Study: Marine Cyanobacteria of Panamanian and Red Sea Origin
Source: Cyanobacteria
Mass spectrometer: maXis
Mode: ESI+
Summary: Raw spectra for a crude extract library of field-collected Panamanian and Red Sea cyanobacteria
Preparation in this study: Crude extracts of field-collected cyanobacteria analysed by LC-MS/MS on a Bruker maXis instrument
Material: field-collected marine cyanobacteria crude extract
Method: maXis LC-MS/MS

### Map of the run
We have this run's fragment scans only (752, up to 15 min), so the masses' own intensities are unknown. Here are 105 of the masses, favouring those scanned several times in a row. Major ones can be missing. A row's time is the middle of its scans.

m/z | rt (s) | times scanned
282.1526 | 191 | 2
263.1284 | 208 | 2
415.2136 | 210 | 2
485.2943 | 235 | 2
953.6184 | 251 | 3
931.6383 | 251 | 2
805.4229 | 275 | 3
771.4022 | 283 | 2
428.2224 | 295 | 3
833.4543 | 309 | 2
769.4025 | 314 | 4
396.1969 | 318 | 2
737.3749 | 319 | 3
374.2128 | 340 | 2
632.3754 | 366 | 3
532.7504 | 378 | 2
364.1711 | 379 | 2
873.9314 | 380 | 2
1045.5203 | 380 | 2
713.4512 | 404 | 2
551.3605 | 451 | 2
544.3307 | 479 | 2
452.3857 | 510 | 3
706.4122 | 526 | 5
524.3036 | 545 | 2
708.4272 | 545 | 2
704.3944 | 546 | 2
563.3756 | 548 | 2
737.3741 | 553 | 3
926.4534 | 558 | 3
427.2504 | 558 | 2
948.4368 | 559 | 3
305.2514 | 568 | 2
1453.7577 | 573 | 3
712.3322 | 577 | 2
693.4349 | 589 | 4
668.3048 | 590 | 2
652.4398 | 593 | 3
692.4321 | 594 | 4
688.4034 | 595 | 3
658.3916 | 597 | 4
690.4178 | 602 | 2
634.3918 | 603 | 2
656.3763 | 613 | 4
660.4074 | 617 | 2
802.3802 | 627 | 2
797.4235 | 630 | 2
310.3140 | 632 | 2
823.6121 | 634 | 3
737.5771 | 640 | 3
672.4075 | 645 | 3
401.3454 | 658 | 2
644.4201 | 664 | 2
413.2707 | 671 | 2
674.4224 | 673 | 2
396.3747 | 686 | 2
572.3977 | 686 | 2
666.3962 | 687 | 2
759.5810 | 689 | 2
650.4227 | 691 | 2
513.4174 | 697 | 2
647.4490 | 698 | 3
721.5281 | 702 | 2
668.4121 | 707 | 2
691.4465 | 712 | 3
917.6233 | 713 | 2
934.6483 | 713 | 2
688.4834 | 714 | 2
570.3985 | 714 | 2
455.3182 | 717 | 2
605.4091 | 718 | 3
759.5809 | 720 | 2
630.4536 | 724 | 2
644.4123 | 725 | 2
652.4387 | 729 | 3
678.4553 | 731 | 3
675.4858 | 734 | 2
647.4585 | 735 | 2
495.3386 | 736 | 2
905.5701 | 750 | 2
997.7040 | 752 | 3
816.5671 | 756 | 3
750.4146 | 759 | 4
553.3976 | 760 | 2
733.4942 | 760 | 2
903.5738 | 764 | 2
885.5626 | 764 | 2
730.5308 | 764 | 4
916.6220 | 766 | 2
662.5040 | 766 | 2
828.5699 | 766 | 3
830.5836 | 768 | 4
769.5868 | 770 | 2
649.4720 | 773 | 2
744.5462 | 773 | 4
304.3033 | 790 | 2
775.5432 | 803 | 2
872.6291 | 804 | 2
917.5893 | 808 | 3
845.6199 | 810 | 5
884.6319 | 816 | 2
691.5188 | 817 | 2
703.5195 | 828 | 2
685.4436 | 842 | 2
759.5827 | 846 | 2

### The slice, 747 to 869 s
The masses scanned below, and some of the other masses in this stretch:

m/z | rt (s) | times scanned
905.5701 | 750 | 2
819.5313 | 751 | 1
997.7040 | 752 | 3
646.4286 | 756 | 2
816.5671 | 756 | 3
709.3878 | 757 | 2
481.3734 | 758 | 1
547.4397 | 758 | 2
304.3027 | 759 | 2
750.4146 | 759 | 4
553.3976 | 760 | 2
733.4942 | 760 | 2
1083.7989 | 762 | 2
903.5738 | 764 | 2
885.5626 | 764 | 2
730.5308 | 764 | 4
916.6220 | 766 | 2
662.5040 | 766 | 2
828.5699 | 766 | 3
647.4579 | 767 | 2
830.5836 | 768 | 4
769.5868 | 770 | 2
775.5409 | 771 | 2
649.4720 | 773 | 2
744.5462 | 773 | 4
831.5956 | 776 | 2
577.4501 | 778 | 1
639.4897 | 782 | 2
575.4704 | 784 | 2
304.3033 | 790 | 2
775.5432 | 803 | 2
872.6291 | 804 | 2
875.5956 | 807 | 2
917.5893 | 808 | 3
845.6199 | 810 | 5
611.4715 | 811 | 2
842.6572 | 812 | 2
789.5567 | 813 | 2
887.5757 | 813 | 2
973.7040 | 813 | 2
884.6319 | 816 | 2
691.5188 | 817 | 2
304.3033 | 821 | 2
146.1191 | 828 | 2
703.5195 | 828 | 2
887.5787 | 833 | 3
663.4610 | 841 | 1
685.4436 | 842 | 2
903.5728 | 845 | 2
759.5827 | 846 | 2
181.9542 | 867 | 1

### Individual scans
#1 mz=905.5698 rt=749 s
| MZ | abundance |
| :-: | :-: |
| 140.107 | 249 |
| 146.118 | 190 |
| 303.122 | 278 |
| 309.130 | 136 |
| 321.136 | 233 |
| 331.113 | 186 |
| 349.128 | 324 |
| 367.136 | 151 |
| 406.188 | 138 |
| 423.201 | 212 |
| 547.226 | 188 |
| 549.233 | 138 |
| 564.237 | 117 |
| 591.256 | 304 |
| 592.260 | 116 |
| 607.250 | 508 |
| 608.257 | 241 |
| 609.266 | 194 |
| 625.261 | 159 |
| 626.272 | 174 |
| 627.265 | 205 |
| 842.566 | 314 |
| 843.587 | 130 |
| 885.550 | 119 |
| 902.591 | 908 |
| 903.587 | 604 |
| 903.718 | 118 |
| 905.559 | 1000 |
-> Best ion formula, uncertain: C55H75N4O7+. What was isolated is the M+2 isotope of that ion.

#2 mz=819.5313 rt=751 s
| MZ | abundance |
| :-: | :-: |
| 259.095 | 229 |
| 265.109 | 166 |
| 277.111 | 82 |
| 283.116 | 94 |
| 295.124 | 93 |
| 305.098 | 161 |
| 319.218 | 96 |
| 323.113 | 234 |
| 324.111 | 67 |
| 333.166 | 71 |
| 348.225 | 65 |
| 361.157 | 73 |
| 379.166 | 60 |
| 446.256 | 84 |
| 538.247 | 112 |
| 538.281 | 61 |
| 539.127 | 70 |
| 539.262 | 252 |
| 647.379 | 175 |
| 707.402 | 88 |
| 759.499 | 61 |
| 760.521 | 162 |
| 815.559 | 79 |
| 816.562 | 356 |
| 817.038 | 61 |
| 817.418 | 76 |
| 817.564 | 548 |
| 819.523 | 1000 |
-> Best ion formula, uncertain: C44H76NaO12+. A better scan would help confirm this.
Peak assignments:
265.109 C14H17O5+
647.379 C34H56NaO10+
707.402 C36H60NaO12+
759.499 C42H72NaO10+ (loss of C2H4O2)
819.523 C44H76NaO12+ precursor

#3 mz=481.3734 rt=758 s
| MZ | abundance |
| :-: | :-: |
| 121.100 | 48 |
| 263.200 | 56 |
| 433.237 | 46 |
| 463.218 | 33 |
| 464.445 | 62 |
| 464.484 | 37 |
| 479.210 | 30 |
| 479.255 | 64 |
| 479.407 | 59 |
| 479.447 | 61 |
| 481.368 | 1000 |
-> Best ion formula, uncertain: C27H54NaO3S+. This ion alone may not settle the call.

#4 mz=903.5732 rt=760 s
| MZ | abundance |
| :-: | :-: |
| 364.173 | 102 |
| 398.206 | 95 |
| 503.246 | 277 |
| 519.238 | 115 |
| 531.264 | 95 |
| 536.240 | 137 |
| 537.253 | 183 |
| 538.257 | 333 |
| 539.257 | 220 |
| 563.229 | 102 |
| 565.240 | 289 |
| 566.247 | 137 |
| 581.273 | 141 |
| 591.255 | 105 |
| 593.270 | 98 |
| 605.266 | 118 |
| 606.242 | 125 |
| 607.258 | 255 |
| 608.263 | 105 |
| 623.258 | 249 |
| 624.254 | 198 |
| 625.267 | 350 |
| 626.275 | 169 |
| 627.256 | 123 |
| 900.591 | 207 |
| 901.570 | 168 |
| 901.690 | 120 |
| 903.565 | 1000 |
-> Tentatively C=Cc1c(C)c2cc3nc(c4c5nc(cc6[nH]c(cc1[nH]2)c(C)c6CC)C(C)=C5C(=O)OC4(O)C(=O)OC)C(CCC(=O)OCC=C(C)CCCC(C)CCCC(C)CCCC(C)C)C3C or a related isomer (C55H74N4O7, [M+H]+). A better scan would help confirm this.
Peak assignments:
398.206 C22H28N3O4+
537.253 C32H33N4O4+
563.229 C33H31N4O5+
566.247 C35H36NO6+
581.273 C34H37N4O5+
605.266 C37H37N2O6+
606.242 C37H36NO7+
607.258 C35H35N4O6+
623.258 C35H35N4O7+
625.267 C35H37N4O7+
903.565 C55H75N4O7+ precursor

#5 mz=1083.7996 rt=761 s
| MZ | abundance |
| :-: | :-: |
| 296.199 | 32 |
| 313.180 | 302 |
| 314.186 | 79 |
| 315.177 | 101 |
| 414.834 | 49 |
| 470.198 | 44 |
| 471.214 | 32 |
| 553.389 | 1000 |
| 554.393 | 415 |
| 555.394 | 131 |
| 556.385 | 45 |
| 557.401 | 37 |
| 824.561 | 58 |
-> Ion formula C60H116NaO10S2+; adduct and structure open. This ion alone may not settle the call. Much of the strong signal is not assigned to this ion.

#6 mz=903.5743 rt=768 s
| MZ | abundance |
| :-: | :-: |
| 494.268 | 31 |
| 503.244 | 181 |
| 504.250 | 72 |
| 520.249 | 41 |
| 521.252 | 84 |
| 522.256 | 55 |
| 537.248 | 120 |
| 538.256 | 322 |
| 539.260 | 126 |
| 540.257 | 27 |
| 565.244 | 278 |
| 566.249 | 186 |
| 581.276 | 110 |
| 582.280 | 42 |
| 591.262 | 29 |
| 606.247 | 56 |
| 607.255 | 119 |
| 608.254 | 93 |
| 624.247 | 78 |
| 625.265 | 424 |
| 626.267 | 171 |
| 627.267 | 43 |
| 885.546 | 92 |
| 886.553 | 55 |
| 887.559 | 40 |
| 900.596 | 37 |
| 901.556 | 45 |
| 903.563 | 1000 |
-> Tentatively C=Cc1c(C)c2cc3nc(c4c5nc(cc6[nH]c(cc1[nH]2)c(C)c6CC)C(C)=C5C(=O)OC4(O)C(=O)OC)C(CCC(=O)OCC=C(C)CCCC(C)CCCC(C)CCCC(C)C)C3C or a related isomer (C55H74N4O7, [M+H]+).
Peak assignments:
537.248 C32H33N4O4+
565.244 C33H33N4O5+
566.249 C35H36NO6+
581.276 C34H37N4O5+
591.262 C35H35N4O5+
606.247 C37H36NO7+
607.255 C35H35N4O6+
625.265 C35H37N4O7+
885.546 C55H73N4O6+ (loss of H2O)

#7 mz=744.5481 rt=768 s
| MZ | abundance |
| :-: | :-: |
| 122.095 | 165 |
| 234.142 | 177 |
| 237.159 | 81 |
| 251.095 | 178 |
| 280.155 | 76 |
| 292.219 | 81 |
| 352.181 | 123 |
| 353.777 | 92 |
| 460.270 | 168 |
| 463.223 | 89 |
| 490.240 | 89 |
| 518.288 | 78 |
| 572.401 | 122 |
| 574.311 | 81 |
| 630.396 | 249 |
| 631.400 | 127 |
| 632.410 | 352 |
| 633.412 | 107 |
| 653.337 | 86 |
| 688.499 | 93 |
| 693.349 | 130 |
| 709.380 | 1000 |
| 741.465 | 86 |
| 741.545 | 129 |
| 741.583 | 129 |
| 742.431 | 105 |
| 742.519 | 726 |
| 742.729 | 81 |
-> Best ion formula, uncertain: C41H79NO8P+. A better scan would help confirm this.

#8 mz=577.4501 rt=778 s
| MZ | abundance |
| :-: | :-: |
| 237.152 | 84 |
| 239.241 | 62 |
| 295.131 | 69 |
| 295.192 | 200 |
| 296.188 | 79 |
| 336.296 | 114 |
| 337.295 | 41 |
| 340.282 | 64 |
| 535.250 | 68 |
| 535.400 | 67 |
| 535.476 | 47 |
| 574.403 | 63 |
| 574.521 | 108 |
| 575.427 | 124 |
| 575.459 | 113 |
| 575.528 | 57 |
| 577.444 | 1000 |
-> Best ion formula, uncertain: C35H61O6+. A better scan would help confirm this.

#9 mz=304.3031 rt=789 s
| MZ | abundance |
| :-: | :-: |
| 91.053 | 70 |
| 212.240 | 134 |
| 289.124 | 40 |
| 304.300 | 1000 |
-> Best ion formula, uncertain: C21H38N+.

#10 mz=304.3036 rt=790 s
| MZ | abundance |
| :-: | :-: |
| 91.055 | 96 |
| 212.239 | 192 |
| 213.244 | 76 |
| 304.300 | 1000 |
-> Best ion formula, uncertain: C21H38N+.
Peak assignments:
91.055 C7H7+
212.239 C14H30N+ (loss of C7H8)
304.300 C21H38N+ precursor

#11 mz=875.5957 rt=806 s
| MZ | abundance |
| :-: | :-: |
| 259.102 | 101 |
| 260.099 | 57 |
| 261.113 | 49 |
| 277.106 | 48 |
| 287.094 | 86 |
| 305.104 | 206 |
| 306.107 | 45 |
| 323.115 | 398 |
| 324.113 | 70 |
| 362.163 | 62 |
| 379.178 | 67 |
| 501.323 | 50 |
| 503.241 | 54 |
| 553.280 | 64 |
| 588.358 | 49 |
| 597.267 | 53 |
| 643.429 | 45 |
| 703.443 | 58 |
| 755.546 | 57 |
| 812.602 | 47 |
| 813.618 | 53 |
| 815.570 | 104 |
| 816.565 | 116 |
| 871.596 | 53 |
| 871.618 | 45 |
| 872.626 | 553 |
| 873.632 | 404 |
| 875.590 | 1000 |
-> Best ion formula, uncertain: C48H84NaO12+.
Peak assignments:
259.102 C8H19O9+
305.104 C16H17O6+
323.115 C16H19O7+
379.178 C20H27O7+
503.241 C22H40NaO11+
703.443 C38H64NaO10+
875.590 C48H84NaO12+ precursor

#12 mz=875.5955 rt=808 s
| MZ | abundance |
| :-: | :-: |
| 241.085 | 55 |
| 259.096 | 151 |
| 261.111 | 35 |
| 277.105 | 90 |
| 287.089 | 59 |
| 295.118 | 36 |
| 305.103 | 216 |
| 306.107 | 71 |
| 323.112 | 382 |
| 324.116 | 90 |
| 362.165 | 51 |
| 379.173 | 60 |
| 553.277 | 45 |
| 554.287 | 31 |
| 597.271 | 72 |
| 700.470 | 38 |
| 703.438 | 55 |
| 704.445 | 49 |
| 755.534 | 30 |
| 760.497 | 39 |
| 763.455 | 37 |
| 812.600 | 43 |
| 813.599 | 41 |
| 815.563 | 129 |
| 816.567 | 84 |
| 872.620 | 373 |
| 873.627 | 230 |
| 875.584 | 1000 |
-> Best ion formula, uncertain: C48H84NaO12+.
Peak assignments:
305.103 C16H17O6+
703.438 C38H64NaO10+
763.455 C40H68NaO12+
815.563 C46H80NaO10+ (loss of C2H4O2)
875.584 C48H84NaO12+ precursor

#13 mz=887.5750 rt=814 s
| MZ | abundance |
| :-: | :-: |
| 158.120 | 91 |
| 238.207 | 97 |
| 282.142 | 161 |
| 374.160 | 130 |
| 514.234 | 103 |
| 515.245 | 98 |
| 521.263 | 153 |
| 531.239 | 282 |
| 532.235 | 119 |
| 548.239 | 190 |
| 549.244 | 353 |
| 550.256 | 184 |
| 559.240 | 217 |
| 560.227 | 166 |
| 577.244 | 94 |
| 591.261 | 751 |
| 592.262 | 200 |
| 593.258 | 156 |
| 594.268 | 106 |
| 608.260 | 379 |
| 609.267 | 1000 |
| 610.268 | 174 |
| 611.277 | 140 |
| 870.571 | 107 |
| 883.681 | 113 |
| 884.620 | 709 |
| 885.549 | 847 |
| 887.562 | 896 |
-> Best ion formula, uncertain: C55H75N4O6+.
Structure candidates for C55H74N4O6 [M+H]+, most likely first:
Bacteriochlorophyll B, CC=C1c2cc3[nH]c4c(c3C)C(=O)C(C(=O)OC)c4c3nc(cc4[nH]c(cc(n2)C1C)c(C(C)=O)c4C)C(C)C3CCC(=O)OCC=C(C)CCCC(C)CCCC(C)CCCC(C)C 0.39
something else 0.61
Peak assignments:
374.160 C20H24NO6+
531.239 C33H31N4O3+
548.239 C35H34NO5+
550.256 C35H36NO5+
559.240 C34H31N4O4+
577.244 C34H33N4O5+
591.261 C35H35N4O5+
609.267 C35H37N4O6+
887.562 C55H75N4O6+ precursor

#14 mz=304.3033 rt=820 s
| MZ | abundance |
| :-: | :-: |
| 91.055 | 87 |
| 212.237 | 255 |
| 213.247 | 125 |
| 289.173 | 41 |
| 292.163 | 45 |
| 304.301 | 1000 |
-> Tentatively Benzododecinium, CCCCCCCCCCCC[N+](C)(C)Cc1ccccc1 or a related isomer (C21H38N, [M]+).
Peak assignments:
91.055 C7H7+
212.237 C14H30N+ (loss of C7H8)
304.301 C21H38N+ precursor

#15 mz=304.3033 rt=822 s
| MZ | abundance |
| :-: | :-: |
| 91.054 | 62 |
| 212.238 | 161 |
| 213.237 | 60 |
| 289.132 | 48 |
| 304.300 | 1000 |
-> Best ion formula, uncertain: C21H38N+. A better scan would help confirm this.
Peak assignments:
91.054 C7H7+
212.238 C14H30N+ (loss of C7H8)
304.300 C21H38N+ precursor

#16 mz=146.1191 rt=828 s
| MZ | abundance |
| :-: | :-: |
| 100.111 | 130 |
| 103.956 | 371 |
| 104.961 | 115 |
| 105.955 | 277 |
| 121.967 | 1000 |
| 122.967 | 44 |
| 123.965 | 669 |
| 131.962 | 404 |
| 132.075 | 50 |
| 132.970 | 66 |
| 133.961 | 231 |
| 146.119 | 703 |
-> Likely inorganic or metal-containing ion.

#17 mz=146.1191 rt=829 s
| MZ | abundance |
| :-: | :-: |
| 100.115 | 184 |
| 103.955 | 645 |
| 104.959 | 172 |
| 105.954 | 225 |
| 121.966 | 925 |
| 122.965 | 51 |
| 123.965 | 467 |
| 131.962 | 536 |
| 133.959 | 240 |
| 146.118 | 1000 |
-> Likely inorganic or metal-containing ion.

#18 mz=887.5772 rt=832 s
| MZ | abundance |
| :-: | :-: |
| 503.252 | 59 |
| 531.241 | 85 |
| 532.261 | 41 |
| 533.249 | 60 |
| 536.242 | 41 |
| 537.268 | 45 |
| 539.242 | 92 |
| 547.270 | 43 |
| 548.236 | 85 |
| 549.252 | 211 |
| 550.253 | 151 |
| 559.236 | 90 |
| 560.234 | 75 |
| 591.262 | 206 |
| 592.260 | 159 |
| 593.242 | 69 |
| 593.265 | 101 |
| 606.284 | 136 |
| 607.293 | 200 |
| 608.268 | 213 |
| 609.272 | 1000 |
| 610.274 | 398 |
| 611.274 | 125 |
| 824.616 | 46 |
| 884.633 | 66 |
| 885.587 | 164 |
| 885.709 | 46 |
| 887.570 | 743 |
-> Best ion formula, uncertain: C56H77N4O5+. What was isolated is the M+2 isotope of that ion.

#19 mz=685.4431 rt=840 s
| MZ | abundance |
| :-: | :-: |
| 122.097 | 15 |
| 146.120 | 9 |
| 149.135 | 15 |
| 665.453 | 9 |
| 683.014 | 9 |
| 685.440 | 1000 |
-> Ion formula C42H63NaO4P+; adduct and structure open. This ion alone may not settle the call.

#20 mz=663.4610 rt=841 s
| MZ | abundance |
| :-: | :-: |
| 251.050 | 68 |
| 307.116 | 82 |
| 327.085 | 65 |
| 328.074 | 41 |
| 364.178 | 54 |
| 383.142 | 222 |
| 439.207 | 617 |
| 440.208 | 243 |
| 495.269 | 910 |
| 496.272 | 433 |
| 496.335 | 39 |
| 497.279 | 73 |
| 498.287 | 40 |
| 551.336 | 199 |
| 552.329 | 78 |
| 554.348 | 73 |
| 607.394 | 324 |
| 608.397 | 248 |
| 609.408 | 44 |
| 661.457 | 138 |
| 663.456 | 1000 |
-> Likely Tris(2,4-di-tert-butylphenyl)phosphate, CC(C)(C)c1ccc(OP(=O)(Oc2ccc(C(C)(C)C)cc2C(C)(C)C)Oc2ccc(C(C)(C)C)cc2C(C)(C)C)c(C(C)(C)C)c1 (C42H63O4P, [M+H]+).
Structure candidates for C42H63O4P [M+H]+, most likely first:
Tris(2,4-di-tert-butylphenyl)phosphate, CC(C)(C)c1ccc(OP(=O)(Oc2ccc(C(C)(C)C)cc2C(C)(C)C)Oc2ccc(C(C)(C)C)cc2C(C)(C)C)c(C(C)(C)C)c1 0.79
something else 0.21
Peak assignments:
383.142 C22H24O4P+
439.207 C26H32O4P+
495.269 C30H40O4P+
497.279 C30H42O4P+
607.394 C38H56O4P+ (loss of C4H8)
609.408 C38H58O4P+ (loss of C4H6)
663.456 C42H64O4P+ precursor

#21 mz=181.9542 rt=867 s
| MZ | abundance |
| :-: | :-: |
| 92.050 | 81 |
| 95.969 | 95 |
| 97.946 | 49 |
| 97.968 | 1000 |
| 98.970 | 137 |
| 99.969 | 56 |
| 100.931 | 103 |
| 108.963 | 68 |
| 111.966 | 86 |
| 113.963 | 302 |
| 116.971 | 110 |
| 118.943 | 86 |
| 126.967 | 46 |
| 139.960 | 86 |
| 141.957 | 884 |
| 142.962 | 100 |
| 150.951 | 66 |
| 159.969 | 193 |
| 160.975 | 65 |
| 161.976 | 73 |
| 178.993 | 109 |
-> Likely inorganic or metal-containing ion.

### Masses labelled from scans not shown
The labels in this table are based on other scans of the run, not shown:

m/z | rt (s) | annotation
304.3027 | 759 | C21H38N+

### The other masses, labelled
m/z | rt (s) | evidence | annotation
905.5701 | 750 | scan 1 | perhaps an isotope peak of C55H75N4O7+
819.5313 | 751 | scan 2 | tentatively C44H76NaO12+
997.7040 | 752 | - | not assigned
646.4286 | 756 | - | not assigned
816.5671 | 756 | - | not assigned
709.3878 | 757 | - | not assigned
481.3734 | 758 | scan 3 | tentatively C27H54NaO3S+
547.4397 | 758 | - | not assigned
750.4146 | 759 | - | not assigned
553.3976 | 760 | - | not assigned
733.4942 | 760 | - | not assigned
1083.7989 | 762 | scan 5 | probably C60H116NaO10S2+ (the spectrum may be mixed)
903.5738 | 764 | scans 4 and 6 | tentatively C=Cc1c(C)c2cc3nc(c4c5nc(cc6[nH]c(cc1[nH]2)c(C)c6CC)C(C)=C5C(=O)OC4(O)C(=O)OC)C(CCC(=O)OCC=C(C)CCCC(C)CCCC(C)CCCC(C)C)C3C or an isomer, C55H74N4O7 [M+H]+
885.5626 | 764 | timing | probably [M+H-H2O]+ of the molecule that gives 903.5738 (C55H74N4O7)
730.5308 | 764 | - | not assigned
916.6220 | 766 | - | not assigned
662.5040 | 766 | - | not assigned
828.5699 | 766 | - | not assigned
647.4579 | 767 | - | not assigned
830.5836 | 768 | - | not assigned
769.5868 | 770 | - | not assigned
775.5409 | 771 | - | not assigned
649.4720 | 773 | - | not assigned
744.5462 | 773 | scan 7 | tentatively C41H79NO8P+
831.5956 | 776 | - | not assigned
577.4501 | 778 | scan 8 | tentatively C35H61O6+
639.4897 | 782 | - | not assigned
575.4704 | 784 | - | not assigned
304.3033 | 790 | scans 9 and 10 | tentatively C21H38N+
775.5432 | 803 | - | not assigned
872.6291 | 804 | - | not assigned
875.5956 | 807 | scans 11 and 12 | tentatively C48H84NaO12+
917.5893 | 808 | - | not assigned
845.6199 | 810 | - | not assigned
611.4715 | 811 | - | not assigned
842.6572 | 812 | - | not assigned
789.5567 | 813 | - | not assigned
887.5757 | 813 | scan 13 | tentatively C55H75N4O6+
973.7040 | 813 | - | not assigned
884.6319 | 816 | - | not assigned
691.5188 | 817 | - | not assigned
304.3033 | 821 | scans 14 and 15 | tentatively Benzododecinium or an isomer, C21H38N [M]+, usually a lab contaminant
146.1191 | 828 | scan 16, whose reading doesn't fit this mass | not assigned
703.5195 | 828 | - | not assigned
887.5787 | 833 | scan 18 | perhaps an isotope peak of C56H77N4O5+
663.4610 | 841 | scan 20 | likely Tris(2,4-di-tert-butylphenyl)phosphate, C42H63O4P [M+H]+, usually a lab contaminant
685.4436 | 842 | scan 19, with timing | probably [M+Na]+ of the molecule that gives 663.4610 (likely Tris(2,4-di-tert-butylphenyl)phosphate), usually a lab contaminant
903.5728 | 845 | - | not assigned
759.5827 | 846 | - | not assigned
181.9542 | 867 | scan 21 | probably an inorganic or metal-containing ion

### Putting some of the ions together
- At 764 s, 2 masses probably come from one molecule, tentatively C=Cc1c(C)c2cc3nc(c4c5nc(cc6[nH]c(cc1[nH]2)c(C)c6CC)C(C)=C5C(=O)OC4(O)C(=O)OC)C(CCC(=O)OCC=C(C)CCCC(C)CCCC(C)CCCC(C)C)C3C or an isomer (C55H74N4O7): 903.5738 [M+H]+ and 885.5626 [M+H-H2O]+.
- At 841 s, 2 masses probably come from one molecule, likely Tris(2,4-di-tert-butylphenyl)phosphate (C42H63O4P), usually a lab contaminant: 663.4610 [M+H]+ and 685.4436 [M+Na]+.